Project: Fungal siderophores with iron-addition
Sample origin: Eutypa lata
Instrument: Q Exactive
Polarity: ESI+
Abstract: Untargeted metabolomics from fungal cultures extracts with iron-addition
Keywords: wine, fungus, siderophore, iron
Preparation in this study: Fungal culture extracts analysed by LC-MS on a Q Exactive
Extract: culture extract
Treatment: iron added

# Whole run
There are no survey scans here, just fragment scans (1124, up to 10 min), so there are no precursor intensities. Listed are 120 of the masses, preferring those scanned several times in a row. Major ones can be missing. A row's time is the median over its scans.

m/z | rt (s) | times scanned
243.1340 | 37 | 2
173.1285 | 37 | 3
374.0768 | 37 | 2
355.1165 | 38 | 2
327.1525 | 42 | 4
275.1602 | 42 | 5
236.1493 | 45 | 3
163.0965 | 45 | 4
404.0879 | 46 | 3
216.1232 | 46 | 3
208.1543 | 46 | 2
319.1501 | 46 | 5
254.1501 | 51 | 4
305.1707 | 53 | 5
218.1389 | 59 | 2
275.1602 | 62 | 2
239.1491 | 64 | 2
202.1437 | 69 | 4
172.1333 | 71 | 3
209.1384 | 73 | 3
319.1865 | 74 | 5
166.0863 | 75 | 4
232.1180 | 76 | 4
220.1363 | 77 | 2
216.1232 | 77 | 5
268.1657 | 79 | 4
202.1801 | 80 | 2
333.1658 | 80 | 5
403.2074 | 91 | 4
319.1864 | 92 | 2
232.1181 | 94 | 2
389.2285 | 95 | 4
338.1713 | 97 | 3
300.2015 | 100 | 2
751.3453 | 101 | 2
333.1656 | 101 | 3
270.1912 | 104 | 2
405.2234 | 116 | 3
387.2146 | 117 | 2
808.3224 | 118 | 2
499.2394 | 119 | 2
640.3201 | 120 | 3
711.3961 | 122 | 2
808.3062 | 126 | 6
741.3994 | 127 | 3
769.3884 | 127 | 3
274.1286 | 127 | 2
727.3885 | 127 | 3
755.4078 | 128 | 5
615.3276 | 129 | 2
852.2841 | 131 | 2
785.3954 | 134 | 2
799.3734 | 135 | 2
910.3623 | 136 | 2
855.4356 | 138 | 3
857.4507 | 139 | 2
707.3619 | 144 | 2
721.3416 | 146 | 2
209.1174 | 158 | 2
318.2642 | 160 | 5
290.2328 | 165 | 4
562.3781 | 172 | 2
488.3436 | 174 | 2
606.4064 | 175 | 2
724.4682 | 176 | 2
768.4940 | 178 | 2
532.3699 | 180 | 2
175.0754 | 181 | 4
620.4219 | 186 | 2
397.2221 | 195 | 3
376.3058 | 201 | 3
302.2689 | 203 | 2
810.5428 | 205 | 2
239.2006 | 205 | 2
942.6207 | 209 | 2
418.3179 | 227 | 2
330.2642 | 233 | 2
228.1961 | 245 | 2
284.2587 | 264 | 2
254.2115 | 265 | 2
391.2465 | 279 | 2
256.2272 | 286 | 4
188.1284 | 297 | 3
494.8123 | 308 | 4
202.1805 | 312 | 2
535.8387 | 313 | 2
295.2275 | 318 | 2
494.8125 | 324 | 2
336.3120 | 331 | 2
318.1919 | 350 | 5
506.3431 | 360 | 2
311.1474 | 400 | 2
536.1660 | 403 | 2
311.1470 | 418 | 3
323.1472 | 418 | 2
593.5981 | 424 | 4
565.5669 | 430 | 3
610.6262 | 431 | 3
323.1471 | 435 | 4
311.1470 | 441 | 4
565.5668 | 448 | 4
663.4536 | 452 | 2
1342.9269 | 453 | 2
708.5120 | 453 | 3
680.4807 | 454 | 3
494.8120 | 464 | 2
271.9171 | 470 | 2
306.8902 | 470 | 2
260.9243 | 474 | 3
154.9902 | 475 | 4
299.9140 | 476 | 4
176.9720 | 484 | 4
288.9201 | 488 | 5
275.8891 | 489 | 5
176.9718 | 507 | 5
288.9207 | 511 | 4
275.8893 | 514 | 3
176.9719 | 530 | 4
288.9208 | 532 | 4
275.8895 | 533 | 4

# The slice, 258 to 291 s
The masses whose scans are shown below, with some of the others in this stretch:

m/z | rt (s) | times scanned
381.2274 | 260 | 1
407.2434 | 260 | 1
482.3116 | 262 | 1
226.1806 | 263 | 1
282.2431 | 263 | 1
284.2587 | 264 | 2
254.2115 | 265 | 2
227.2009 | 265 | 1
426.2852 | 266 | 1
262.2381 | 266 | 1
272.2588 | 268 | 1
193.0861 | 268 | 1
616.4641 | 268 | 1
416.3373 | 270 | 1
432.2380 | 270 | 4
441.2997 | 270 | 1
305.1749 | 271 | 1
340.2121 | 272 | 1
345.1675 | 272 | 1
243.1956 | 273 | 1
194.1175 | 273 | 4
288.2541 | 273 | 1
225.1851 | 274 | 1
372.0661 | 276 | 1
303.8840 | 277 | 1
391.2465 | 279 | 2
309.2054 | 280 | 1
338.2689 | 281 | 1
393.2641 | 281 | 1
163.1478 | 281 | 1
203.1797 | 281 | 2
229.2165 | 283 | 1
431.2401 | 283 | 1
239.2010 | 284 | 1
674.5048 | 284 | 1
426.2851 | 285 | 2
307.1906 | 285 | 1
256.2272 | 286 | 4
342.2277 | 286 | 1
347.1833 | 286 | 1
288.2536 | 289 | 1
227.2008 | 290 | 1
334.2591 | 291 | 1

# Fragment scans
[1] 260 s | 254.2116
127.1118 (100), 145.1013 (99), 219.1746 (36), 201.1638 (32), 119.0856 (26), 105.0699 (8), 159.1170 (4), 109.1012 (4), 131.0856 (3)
[M+NH4]+ of C15H24O2, probably 2-methyl-6-(4-methylphenyl)heptane-2,3-diol, Cc1ccc(C(C)CCC(O)C(C)(C)O)cc1. Confidence 0.70.
Chance of each structure for C15H24O2 [M+NH4]+:
0.70 2-methyl-6-(4-methylphenyl)heptane-2,3-diol, Cc1ccc(C(C)CCC(O)C(C)(C)O)cc1
0.30 not listed
Annotated peaks:
105.0699: C8H9+
109.1012: C8H13+
119.0856: C9H11+
127.1118: C8H15O+
159.1170: C12H15+
201.1638: C15H21+ (loss of 2 H2O + NH3)
219.1746: C15H23O+ (loss of H2O + NH3)

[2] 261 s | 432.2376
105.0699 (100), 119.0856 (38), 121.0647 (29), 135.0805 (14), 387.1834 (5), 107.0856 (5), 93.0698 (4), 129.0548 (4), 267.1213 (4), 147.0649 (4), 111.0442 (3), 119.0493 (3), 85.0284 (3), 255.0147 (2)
Tentative composition C24H34NO6+. Confidence 0.85.
Annotated peaks:
93.0698: C7H9+
105.0699: C8H9+
107.0856: C8H11+
119.0856: C9H11+
121.0647: C8H9O+
129.0548: C6H9O3+
135.0805: C9H11O+

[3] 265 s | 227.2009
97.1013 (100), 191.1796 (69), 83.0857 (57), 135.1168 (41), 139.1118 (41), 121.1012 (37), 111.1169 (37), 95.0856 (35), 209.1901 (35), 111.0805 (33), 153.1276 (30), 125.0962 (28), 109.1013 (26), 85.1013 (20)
The ion is C14H27O2+. Possibly formed in the source. Confidence 1.00.
Annotated peaks:
83.0857: C6H11+
85.1013: C6H13+
95.0856: C7H11+
97.1013: C7H13+
109.1013: C8H13+
111.0805: C7H11O+
111.1169: C8H15+
121.1012: C9H13+
125.0962: C8H13O+
139.1118: C9H15O+ (loss of C5H12O)
153.1276: C10H17O+ (loss of C4H10O)
191.1796: C14H23+ (loss of 2 H2O)
209.1901: C14H25O+ (loss of H2O)

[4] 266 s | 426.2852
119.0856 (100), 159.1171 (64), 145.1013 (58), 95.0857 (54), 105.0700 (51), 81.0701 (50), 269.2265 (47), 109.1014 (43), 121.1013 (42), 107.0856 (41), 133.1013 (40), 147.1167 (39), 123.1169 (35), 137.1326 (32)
Likely formula C23H36O6 ([M+NH4]+, ion C23H40NO6+). Confidence 0.95.
Annotated peaks:
81.0701: C6H9+
95.0857: C7H11+
105.0700: C8H9+
107.0856: C8H11+
109.1014: C8H13+
119.0856: C9H11+
121.1013: C9H13+
123.1169: C9H15+
133.1013: C10H13+
137.1326: C10H17+
145.1013: C11H13+
147.1167: C11H15+
159.1171: C12H15+
269.2265: C20H29+

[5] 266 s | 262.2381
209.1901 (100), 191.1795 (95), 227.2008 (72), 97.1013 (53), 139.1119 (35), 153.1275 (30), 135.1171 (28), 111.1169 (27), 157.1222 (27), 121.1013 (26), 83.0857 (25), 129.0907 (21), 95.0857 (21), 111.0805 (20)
Likely formula C14H28O3 ([M+NH4]+, ion C14H32NO3+). Confidence 0.96. Likely class: Fatty Acyls.
Annotated peaks:
83.0857: C6H11+
95.0857: C7H11+
97.1013: C7H13+
111.0805: C7H11O+
111.1169: C8H15+
121.1013: C9H13+
129.0907: C7H13O2+
135.1171: C10H15+
139.1119: C9H15O+
191.1795: C14H23+
209.1901: C14H25O+ (loss of 2 H2O + NH3)
227.2008: C14H27O2+ (loss of H2O + NH3)

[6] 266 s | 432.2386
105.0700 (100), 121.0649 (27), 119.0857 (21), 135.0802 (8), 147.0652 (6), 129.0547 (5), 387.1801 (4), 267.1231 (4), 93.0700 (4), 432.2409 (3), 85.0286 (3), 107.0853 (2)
Tentative composition C24H34NO6+. Confidence 0.85.
Annotated peaks:
93.0700: C7H9+
105.0700: C8H9+
119.0857: C9H11+
121.0649: C8H9O+
129.0547: C6H9O3+
135.0802: C9H11O+
147.0652: C6H11O4+
267.1231: C14H19O5+
387.1801: C22H27O6+ (loss of C2H7N)
432.2409: precursor

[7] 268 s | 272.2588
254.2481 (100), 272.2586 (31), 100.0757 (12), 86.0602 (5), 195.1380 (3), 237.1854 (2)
Likely formula C16H33NO2 ([M+H]+, ion C16H34NO2+). Confidence 0.80.
Chance of each structure for C16H33NO2 [M+H]+:
0.11 CCCCCCCCCCCCN1CCOC(O)C1 (in silico)
0.89 not listed
Annotated peaks:
86.0602: C4H8NO+
100.0757: C5H10NO+
254.2481: C16H32NO+ (loss of H2O)
272.2586: precursor

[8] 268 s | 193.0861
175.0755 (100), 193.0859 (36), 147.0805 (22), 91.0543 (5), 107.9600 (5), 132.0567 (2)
Likely formula C11H12O3 ([M+H]+, ion C11H13O3+). Confidence 0.99.
Chance of each structure for C11H12O3 [M+H]+:
0.13 5-Methylmellein, Cc1ccc(O)c2c1CC(C)OC2=O
0.13 8-methoxy-3-methyl-3,4-dihydro-1H-2-benzopyran-1-one, COc1cccc2c1C(=O)OC(C)C2
0.05 8-hydroxy-3,7-dimethyl-3,4-dihydroisochromen-1-one, Cc1ccc2c(c1O)C(=O)OC(C)C2
0.05 8-hydroxy-3,6-dimethyl-3,4-dihydroisochromen-1-one, Cc1cc(O)c2c(c1)CC(C)OC2=O
0.64 not listed
Annotated peaks:
91.0543: C7H7+
147.0805: C10H11O+ (loss of CH2O2)
175.0755: C11H11O2+ (loss of H2O)
193.0859: precursor

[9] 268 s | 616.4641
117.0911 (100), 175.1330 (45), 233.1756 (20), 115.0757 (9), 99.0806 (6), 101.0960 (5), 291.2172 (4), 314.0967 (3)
PPG (10), CC(O)COC(C)COC(C)COC(C)COC(C)COC(C)COC(C)COC(C)COC(C)COC(C)CO or a close isomer (C30H62O11, [M+NH4]+). Confidence 0.94.
Chance of each structure for C30H62O11 [M+NH4]+:
0.48 PPG (10), CC(O)COC(C)COC(C)COC(C)COC(C)COC(C)COC(C)COC(C)COC(C)COC(C)CO
0.10 CC(O)COC(C)COC(C)COC(C)COC(C)COCC(C)OCC(C)OCC(C)OCC(C)OCC(C)O
0.42 not listed
Annotated peaks:
99.0806: C6H11O+
101.0960: C6H13O+
115.0757: C6H11O2+
117.0911: C6H13O2+
175.1330: C9H19O3+
233.1756: C12H25O4+
291.2172: C15H31O5+

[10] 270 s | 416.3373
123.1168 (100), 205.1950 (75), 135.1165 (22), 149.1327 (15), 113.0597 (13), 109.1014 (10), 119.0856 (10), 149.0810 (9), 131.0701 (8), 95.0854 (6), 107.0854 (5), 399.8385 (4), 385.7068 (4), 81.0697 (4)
Tentative composition C23H46NO5+. Confidence 0.73.
Annotated peaks:
81.0697: C6H9+
95.0854: C7H11+
107.0854: C8H11+
109.1014: C8H13+
113.0597: C6H9O2+
119.0856: C9H11+
123.1168: C9H15+
131.0701: C6H11O3+
135.1165: C10H15+
149.0810: C6H13O4+
149.1327: C11H17+
205.1950: C15H25+

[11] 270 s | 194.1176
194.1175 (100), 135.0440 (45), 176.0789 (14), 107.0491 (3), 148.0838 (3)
The ion is C11H16NO2+. Confidence 0.97.
Annotated peaks:
107.0491: C7H7O+ (loss of C4H9NO)
135.0440: C8H7O2+ (loss of C3H9N)
194.1175: precursor

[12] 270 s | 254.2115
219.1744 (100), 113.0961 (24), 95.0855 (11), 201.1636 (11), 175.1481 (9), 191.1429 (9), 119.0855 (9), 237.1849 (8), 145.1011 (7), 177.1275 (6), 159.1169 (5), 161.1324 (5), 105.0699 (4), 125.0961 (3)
The ion is C15H28NO2+. Confidence 1.00.
Annotated peaks:
95.0855: C7H11+
105.0699: C8H9+
113.0961: C7H13O+
119.0855: C9H11+
159.1169: C12H15+
161.1324: C12H17+
175.1481: C13H19+
177.1275: C12H17O+
191.1429: C13H19O+
201.1636: C15H21+ (loss of 2 H2O + NH3)
219.1744: C15H23O+ (loss of H2O + NH3)
237.1849: C15H25O2+ (loss of NH3)

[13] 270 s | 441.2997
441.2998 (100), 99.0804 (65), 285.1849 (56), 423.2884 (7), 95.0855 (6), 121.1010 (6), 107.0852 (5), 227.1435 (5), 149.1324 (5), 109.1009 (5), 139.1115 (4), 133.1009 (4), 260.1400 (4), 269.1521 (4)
The ion is C28H41O4+. Confidence 1.00.
Annotated peaks:
95.0855: C7H11+
99.0804: C6H11O+
107.0852: C8H11+
109.1009: C8H13+
121.1010: C9H13+
133.1009: C10H13+
139.1115: C9H15O+
149.1324: C11H17+
227.1435: C16H19O+
285.1849: C19H25O2+
423.2884: C28H39O3+ (loss of H2O)
441.2998: precursor

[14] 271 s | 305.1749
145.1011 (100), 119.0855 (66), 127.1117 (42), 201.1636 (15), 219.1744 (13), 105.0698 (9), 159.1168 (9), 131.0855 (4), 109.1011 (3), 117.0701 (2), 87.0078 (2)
The ion is C18H25O4+. Confidence 0.99.
Annotated peaks:
105.0698: C8H9+
119.0855: C9H11+
127.1117: C8H15O+
131.0855: C10H11+
145.1011: C11H13+
159.1168: C12H15+
201.1636: C15H21+
219.1744: C15H23O+ (loss of C3H2O3)

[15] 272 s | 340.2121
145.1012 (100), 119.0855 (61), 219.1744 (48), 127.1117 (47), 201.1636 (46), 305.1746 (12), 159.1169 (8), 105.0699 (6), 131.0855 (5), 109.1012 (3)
The ion is C18H30NO5+. Confidence 1.00.
Annotated peaks:
105.0699: C8H9+
119.0855: C9H11+
127.1117: C8H15O+
131.0855: C10H11+
145.1012: C11H13+
159.1169: C12H15+
201.1636: C15H21+
219.1744: C15H23O+
305.1746: C18H25O4+ (loss of H2O + NH3)

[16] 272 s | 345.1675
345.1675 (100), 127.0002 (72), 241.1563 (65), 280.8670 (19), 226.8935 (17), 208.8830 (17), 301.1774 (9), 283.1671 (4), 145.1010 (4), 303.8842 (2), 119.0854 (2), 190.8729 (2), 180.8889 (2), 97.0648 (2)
Likely formula C18H26O5 ([M+Na]+, ion C18H26NaO5+). Confidence 0.95.
Annotated peaks:
127.0002: C3H4NaO4+
145.1010: C11H13+
241.1563: C15H22NaO+
283.1671: C17H24NaO2+ (loss of CH2O3)
301.1774: C17H26NaO3+ (loss of CO2)
345.1675: precursor

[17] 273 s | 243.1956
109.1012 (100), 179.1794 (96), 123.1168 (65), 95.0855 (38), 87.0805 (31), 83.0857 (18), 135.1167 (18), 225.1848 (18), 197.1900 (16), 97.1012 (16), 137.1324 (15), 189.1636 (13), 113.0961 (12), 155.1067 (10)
Likely formula C14H26O3 ([M+H]+, ion C14H27O3+). Confidence 0.93.
Annotated peaks:
83.0857: C6H11+
87.0805: C5H11O+
95.0855: C7H11+
97.1012: C7H13+
109.1012: C8H13+
113.0961: C7H13O+
123.1168: C9H15+
137.1324: C10H17+
155.1067: C9H15O2+ (loss of C5H12O)
179.1794: C13H23+ (loss of CH2O2 + H2O)
189.1636: C14H21+ (loss of 3 H2O)
197.1900: C13H25O+ (loss of CH2O2)
225.1848: C14H25O2+ (loss of H2O)

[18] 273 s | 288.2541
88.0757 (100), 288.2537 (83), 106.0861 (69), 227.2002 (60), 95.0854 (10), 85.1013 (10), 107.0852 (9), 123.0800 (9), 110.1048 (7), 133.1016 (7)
Lauryl diethanolamide, C16H33NO3, [M+H]+, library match (level 2). SMILES CCCCCCCCCCCC(=O)N(CCO)CCO Chain isomers are possible.
Annotated peaks:
85.1013: C6H13+
88.0757: C4H10NO+
95.0854: C7H11+
106.0861: C4H12NO2+
227.2002: C14H27O2+ (loss of C2H7NO)
288.2537: precursor

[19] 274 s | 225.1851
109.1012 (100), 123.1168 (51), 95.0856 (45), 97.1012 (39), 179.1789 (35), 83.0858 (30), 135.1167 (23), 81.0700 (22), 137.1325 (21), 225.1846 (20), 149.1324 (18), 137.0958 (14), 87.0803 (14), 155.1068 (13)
Comes out with scan 17, and the two masses fit one molecule, C14H26O3, as [M+H]+ there and [M+H-H2O]+ here. That would make the ion C14H25O2+.
Annotated peaks:
81.0700: C6H9+
83.0858: C6H11+
87.0803: C5H11O+
95.0856: C7H11+
97.1012: C7H13+
109.1012: C8H13+
123.1168: C9H15+
135.1167: C10H15+ (loss of C4H10O2)
137.0958: C9H13O+ (loss of C5H12O)
137.1325: C10H17+ (loss of C4H8O2)
149.1324: C11H17+ (loss of C3H8O2)
155.1068: C9H15O2+ (loss of C5H10)
179.1789: C13H23+ (loss of CH2O2)
225.1846: precursor

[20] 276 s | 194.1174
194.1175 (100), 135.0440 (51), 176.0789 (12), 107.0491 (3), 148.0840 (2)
The ion is C11H16NO2+. Confidence 0.93.
Annotated peaks:
107.0491: C7H7O+ (loss of C4H9NO)
135.0440: C8H7O2+ (loss of C3H9N)
194.1175: precursor

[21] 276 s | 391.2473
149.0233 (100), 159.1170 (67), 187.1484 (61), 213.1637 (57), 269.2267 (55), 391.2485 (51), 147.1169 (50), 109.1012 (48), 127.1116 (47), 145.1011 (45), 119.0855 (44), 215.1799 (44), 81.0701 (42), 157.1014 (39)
Candidate ion formulas, none certain: C23H35O5+, score 0.87. Under C23H35O5+: assigned ions: 269.2267 C20H29+, 215.1799 C16H23+, 213.1637 C16H21+, 187.1484 C14H19+, 159.1170 C12H15+, 157.1014 C12H13+, 149.0233 C8H5O3+, 147.1169 C11H15+, 145.1011 C11H13+, 127.1116 C8H15O+, 119.0855 C9H11+, 109.1012 C8H13+, 81.0701 C6H9+.

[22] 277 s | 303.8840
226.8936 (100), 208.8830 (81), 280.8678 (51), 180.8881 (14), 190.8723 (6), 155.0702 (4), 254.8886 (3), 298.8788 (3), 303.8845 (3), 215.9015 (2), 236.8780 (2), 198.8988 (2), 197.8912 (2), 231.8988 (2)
Reads as inorganic or metal-containing ion. Confidence 0.80.

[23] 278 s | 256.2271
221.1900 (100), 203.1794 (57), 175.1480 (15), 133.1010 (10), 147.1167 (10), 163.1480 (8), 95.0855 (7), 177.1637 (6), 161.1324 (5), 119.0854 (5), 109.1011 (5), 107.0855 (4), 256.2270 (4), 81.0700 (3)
Likely formula C15H26O2 ([M+NH4]+, ion C15H30NO2+). Confidence 0.97.
Annotated peaks:
95.0855: C7H11+
107.0855: C8H11+
109.1011: C8H13+
119.0854: C9H11+
133.1010: C10H13+
161.1324: C12H17+
163.1480: C12H19+
175.1480: C13H19+
177.1637: C13H21+
203.1794: C15H23+ (loss of 2 H2O + NH3)
221.1900: C15H25O+ (loss of H2O + NH3)
256.2270: precursor

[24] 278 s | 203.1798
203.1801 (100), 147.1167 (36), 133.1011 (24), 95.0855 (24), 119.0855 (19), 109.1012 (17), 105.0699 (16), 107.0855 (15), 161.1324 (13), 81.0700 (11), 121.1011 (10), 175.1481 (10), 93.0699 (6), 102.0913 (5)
The ion is C15H23+. Confidence 1.00.
Annotated peaks:
81.0700: C6H9+
93.0699: C7H9+
95.0855: C7H11+
105.0699: C8H9+ (loss of C7H14)
107.0855: C8H11+ (loss of C7H12)
109.1012: C8H13+ (loss of C7H10)
119.0855: C9H11+ (loss of C6H12)
121.1011: C9H13+ (loss of C6H10)
133.1011: C10H13+ (loss of C5H10)
147.1167: C11H15+ (loss of C4H8)
161.1324: C12H17+ (loss of C3H6)
175.1481: C13H19+ (loss of C2H4)
203.1801: precursor

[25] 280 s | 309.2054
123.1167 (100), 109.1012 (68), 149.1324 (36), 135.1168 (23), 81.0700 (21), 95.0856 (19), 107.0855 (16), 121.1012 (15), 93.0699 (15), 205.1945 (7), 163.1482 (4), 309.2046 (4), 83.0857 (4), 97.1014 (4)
Tentative composition C18H29O4+. Confidence 0.53.
Annotated peaks:
81.0700: C6H9+
93.0699: C7H9+
95.0856: C7H11+
107.0855: C8H11+
109.1012: C8H13+
121.1012: C9H13+
123.1167: C9H15+
135.1168: C10H15+
149.1324: C11H17+
163.1482: C12H19+
205.1945: C15H25+
309.2046: precursor

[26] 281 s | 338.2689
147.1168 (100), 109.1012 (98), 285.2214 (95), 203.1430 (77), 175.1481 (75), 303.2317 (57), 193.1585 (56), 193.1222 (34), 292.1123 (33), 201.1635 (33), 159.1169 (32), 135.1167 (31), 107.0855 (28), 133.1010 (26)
Likely formula C20H32O3 ([M+NH4]+, ion C20H36NO3+). Confidence 0.98.
Annotated peaks:
107.0855: C8H11+
109.1012: C8H13+
133.1010: C10H13+
135.1167: C10H15+
147.1168: C11H15+
159.1169: C12H15+
175.1481: C13H19+
193.1222: C12H17O2+
193.1585: C13H21O+
285.2214: C20H29O+ (loss of 2 H2O + NH3)
303.2317: C20H31O2+ (loss of H2O + NH3)

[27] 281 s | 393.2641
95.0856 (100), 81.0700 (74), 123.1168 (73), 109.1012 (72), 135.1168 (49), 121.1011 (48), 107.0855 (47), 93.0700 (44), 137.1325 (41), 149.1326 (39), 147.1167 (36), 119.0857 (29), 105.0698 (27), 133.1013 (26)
Tentative composition C23H37O5+. This ion alone may not settle the call. Confidence 0.87.
Annotated peaks:
81.0700: C6H9+
93.0700: C7H9+
95.0856: C7H11+
105.0698: C8H9+
107.0855: C8H11+
109.1012: C8H13+
119.0857: C9H11+
121.1011: C9H13+
123.1168: C9H15+
133.1013: C10H13+
135.1168: C10H15+
137.1325: C10H17+
147.1167: C11H15+
149.1326: C11H17+

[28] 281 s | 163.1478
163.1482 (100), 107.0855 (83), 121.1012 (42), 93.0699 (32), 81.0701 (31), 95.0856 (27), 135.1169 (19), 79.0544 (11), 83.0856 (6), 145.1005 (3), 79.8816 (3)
The ion is C12H19+. Confidence 1.00.
Annotated peaks:
79.0544: C6H7+ (loss of C6H12)
81.0701: C6H9+ (loss of C6H10)
83.0856: C6H11+ (loss of C6H8)
93.0699: C7H9+ (loss of C5H10)
95.0856: C7H11+ (loss of C5H8)
107.0855: C8H11+ (loss of C4H8)
121.1012: C9H13+ (loss of C3H6)
135.1169: C10H15+ (loss of C2H4)
163.1482: precursor

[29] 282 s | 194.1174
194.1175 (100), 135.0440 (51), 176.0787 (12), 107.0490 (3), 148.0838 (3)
Tentative composition C11H16NO2+. Confidence 0.88.
Annotated peaks:
107.0490: C7H7O+ (loss of C4H9NO)
135.0440: C8H7O2+ (loss of C3H9N)
194.1175: precursor

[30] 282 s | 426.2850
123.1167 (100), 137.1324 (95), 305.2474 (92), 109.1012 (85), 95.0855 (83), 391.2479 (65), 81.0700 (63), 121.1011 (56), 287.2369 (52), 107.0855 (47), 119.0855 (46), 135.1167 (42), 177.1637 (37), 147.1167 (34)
Likely formula C23H36O6 ([M+NH4]+, ion C23H40NO6+). Confidence 0.97. Likely class: Prenol lipids.
Annotated peaks:
81.0700: C6H9+
95.0855: C7H11+
107.0855: C8H11+
109.1012: C8H13+
119.0855: C9H11+
121.1011: C9H13+
123.1167: C9H15+
135.1167: C10H15+
137.1324: C10H17+
147.1167: C11H15+
177.1637: C13H21+
287.2369: C20H31O+
305.2474: C20H33O2+
391.2479: C23H35O5+ (loss of H2O + NH3)

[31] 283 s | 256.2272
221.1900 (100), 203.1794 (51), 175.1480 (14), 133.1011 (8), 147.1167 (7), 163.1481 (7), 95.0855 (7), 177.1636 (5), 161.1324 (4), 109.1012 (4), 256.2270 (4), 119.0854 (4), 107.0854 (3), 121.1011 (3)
Likely formula C15H26O2 ([M+NH4]+, ion C15H30NO2+). Confidence 0.97.
Annotated peaks:
95.0855: C7H11+
109.1012: C8H13+
133.1011: C10H13+
161.1324: C12H17+
163.1481: C12H19+
175.1480: C13H19+
177.1636: C13H21+
203.1794: C15H23+ (loss of 2 H2O + NH3)
221.1900: C15H25O+ (loss of H2O + NH3)
256.2270: precursor

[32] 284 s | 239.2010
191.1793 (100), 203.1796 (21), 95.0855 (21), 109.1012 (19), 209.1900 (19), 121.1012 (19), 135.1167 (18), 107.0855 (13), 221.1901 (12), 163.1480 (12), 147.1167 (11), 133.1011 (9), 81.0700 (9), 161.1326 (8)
Appears at about the same time as scan 23, and the two masses fit one molecule, C15H26O2, as [M+NH4]+ there and [M+H]+ here. The ion is then C15H27O2+.
Annotated peaks:
81.0700: C6H9+
95.0855: C7H11+
107.0855: C8H11+
109.1012: C8H13+
121.1012: C9H13+
135.1167: C10H15+
161.1326: C12H17+
163.1480: C12H19+ (loss of C3H8O2)
191.1793: C14H23+ (loss of CH4O2)
203.1796: C15H23+ (loss of 2 H2O)
209.1900: C14H25O+ (loss of CH2O)
221.1901: C15H25O+ (loss of H2O)

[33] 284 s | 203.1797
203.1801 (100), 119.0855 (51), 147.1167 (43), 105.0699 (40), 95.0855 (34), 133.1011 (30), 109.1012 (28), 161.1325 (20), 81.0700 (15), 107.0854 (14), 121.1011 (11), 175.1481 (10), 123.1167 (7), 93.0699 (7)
The ion is C15H23+. Confidence 1.00.
Annotated peaks:
81.0700: C6H9+
93.0699: C7H9+
95.0855: C7H11+
105.0699: C8H9+ (loss of C7H14)
107.0854: C8H11+ (loss of C7H12)
109.1012: C8H13+ (loss of C7H10)
119.0855: C9H11+ (loss of C6H12)
121.1011: C9H13+ (loss of C6H10)
123.1167: C9H15+ (loss of C6H8)
133.1011: C10H13+ (loss of C5H10)
147.1167: C11H15+ (loss of C4H8)
161.1325: C12H17+ (loss of C3H6)
175.1481: C13H19+ (loss of C2H4)
203.1801: precursor

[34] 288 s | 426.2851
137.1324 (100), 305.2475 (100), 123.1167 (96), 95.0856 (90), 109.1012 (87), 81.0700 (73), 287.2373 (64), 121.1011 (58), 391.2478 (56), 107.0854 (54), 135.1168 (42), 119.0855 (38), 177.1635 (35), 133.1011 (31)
Likely formula C23H36O6 ([M+NH4]+, ion C23H40NO6+). Confidence 0.97.
Annotated peaks:
81.0700: C6H9+
95.0856: C7H11+
107.0854: C8H11+
109.1012: C8H13+
119.0855: C9H11+
121.1011: C9H13+
123.1167: C9H15+
133.1011: C10H13+
135.1168: C10H15+
137.1324: C10H17+
177.1635: C13H21+
287.2373: C20H31O+
305.2475: C20H33O2+
391.2478: C23H35O5+ (loss of H2O + NH3)

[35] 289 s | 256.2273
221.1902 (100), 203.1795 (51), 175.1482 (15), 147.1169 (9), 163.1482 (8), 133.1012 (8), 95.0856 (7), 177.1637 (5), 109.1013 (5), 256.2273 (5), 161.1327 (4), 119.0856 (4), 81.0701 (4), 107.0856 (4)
The ion is C15H30NO2+. Confidence 1.00.
Annotated peaks:
95.0856: C7H11+
109.1013: C8H13+
119.0856: C9H11+
133.1012: C10H13+
161.1327: C12H17+
163.1482: C12H19+
175.1482: C13H19+
177.1637: C13H21+
203.1795: C15H23+ (loss of 2 H2O + NH3)
221.1902: C15H25O+ (loss of H2O + NH3)
256.2273: precursor

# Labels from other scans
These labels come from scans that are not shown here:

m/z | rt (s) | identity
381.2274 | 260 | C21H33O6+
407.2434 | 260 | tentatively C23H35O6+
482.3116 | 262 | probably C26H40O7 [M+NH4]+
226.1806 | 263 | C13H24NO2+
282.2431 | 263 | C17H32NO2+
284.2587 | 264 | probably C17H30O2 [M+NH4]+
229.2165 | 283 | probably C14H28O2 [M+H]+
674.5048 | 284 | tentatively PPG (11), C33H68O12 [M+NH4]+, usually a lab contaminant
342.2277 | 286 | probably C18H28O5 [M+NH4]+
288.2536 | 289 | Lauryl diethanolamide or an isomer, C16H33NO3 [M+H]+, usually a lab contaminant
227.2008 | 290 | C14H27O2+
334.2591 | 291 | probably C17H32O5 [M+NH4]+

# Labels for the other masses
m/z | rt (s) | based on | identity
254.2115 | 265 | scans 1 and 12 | likely 2-methyl-6-(4-methylphenyl)heptane-2,3-diol, C15H24O2 [M+NH4]+
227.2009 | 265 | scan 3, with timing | probably [M+H-H2O]+ of the molecule that gives 262.2381 (C14H28O3)
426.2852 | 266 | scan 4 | probably C23H36O6 [M+NH4]+
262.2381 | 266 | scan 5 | probably C14H28O3 [M+NH4]+
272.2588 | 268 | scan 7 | probably C16H33NO2 [M+H]+
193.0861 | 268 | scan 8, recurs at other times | probably C11H12O3 [M+H]+ (perhaps background, or a peak's tail)
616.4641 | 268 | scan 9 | PPG (10) or an isomer, C30H62O11 [M+NH4]+, usually a lab contaminant
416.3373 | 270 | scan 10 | tentatively C23H46NO5+
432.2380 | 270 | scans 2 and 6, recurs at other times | tentatively C24H34NO6+ (perhaps background, or a peak's tail)
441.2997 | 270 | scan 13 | C28H41O4+
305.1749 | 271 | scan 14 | C18H25O4+
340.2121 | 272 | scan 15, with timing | probably [M+NH4]+ of the molecule that gives 345.1675 (C18H26O5)
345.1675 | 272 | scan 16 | probably C18H26O5 [M+Na]+
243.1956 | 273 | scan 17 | probably C14H26O3 [M+H]+
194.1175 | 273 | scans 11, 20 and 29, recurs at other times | C11H16NO2+ (perhaps background, or a peak's tail)
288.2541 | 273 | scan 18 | putatively Lauryl diethanolamide or an isomer, C16H33NO3 [M+H]+, usually a lab contaminant
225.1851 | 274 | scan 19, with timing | probably [M+H-H2O]+ of the molecule that gives 243.1956 (C14H26O3)
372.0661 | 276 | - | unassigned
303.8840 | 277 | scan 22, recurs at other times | probably an inorganic or metal-containing ion (perhaps background, or a peak's tail)
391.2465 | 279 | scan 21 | unassigned
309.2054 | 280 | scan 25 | tentatively C18H29O4+
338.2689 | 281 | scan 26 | probably C20H32O3 [M+NH4]+
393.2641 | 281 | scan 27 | tentatively C23H37O5+
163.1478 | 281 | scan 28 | C12H19+
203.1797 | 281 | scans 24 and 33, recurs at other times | C15H23+ (perhaps background, or a peak's tail)
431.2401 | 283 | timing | probably [M+Na]+ of the molecule that gives 426.2851 (C23H36O6)
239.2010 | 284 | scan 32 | probably C15H26O2 [M+H]+
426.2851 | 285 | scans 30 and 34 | probably C23H36O6 [M+NH4]+
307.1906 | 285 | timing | probably [M+H-H2O]+ of the molecule that gives 342.2277 (C18H28O5)
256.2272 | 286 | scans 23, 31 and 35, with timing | probably [M+NH4]+ of the molecule that gives 239.2010 (C15H26O2)
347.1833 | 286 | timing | probably [M+Na]+ of the molecule that gives 342.2277 (C18H28O5)

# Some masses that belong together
- At 266 s, 2 masses probably come from one molecule, C14H28O3: 262.2381 [M+NH4]+ and 227.2009 [M+H-H2O]+.
- At 272 s, 2 masses probably come from one molecule, C18H26O5: 345.1675 [M+Na]+ and 340.2121 [M+NH4]+.
- At 273 s, 2 masses probably come from one molecule, C14H26O3: 243.1956 [M+H]+ and 225.1851 [M+H-H2O]+.
- At 284 s, 2 masses probably come from one molecule, C15H26O2: 239.2010 [M+H]+ and 256.2272 [M+NH4]+.
- At 285 s, 2 masses probably come from one molecule, C23H36O6: 426.2851 [M+NH4]+ and 431.2401 [M+Na]+.
- At 286 s, 3 masses probably come from one molecule, C18H28O5: 342.2277 [M+NH4]+, 347.1833 [M+Na]+ and 307.1906 [M+H-H2O]+.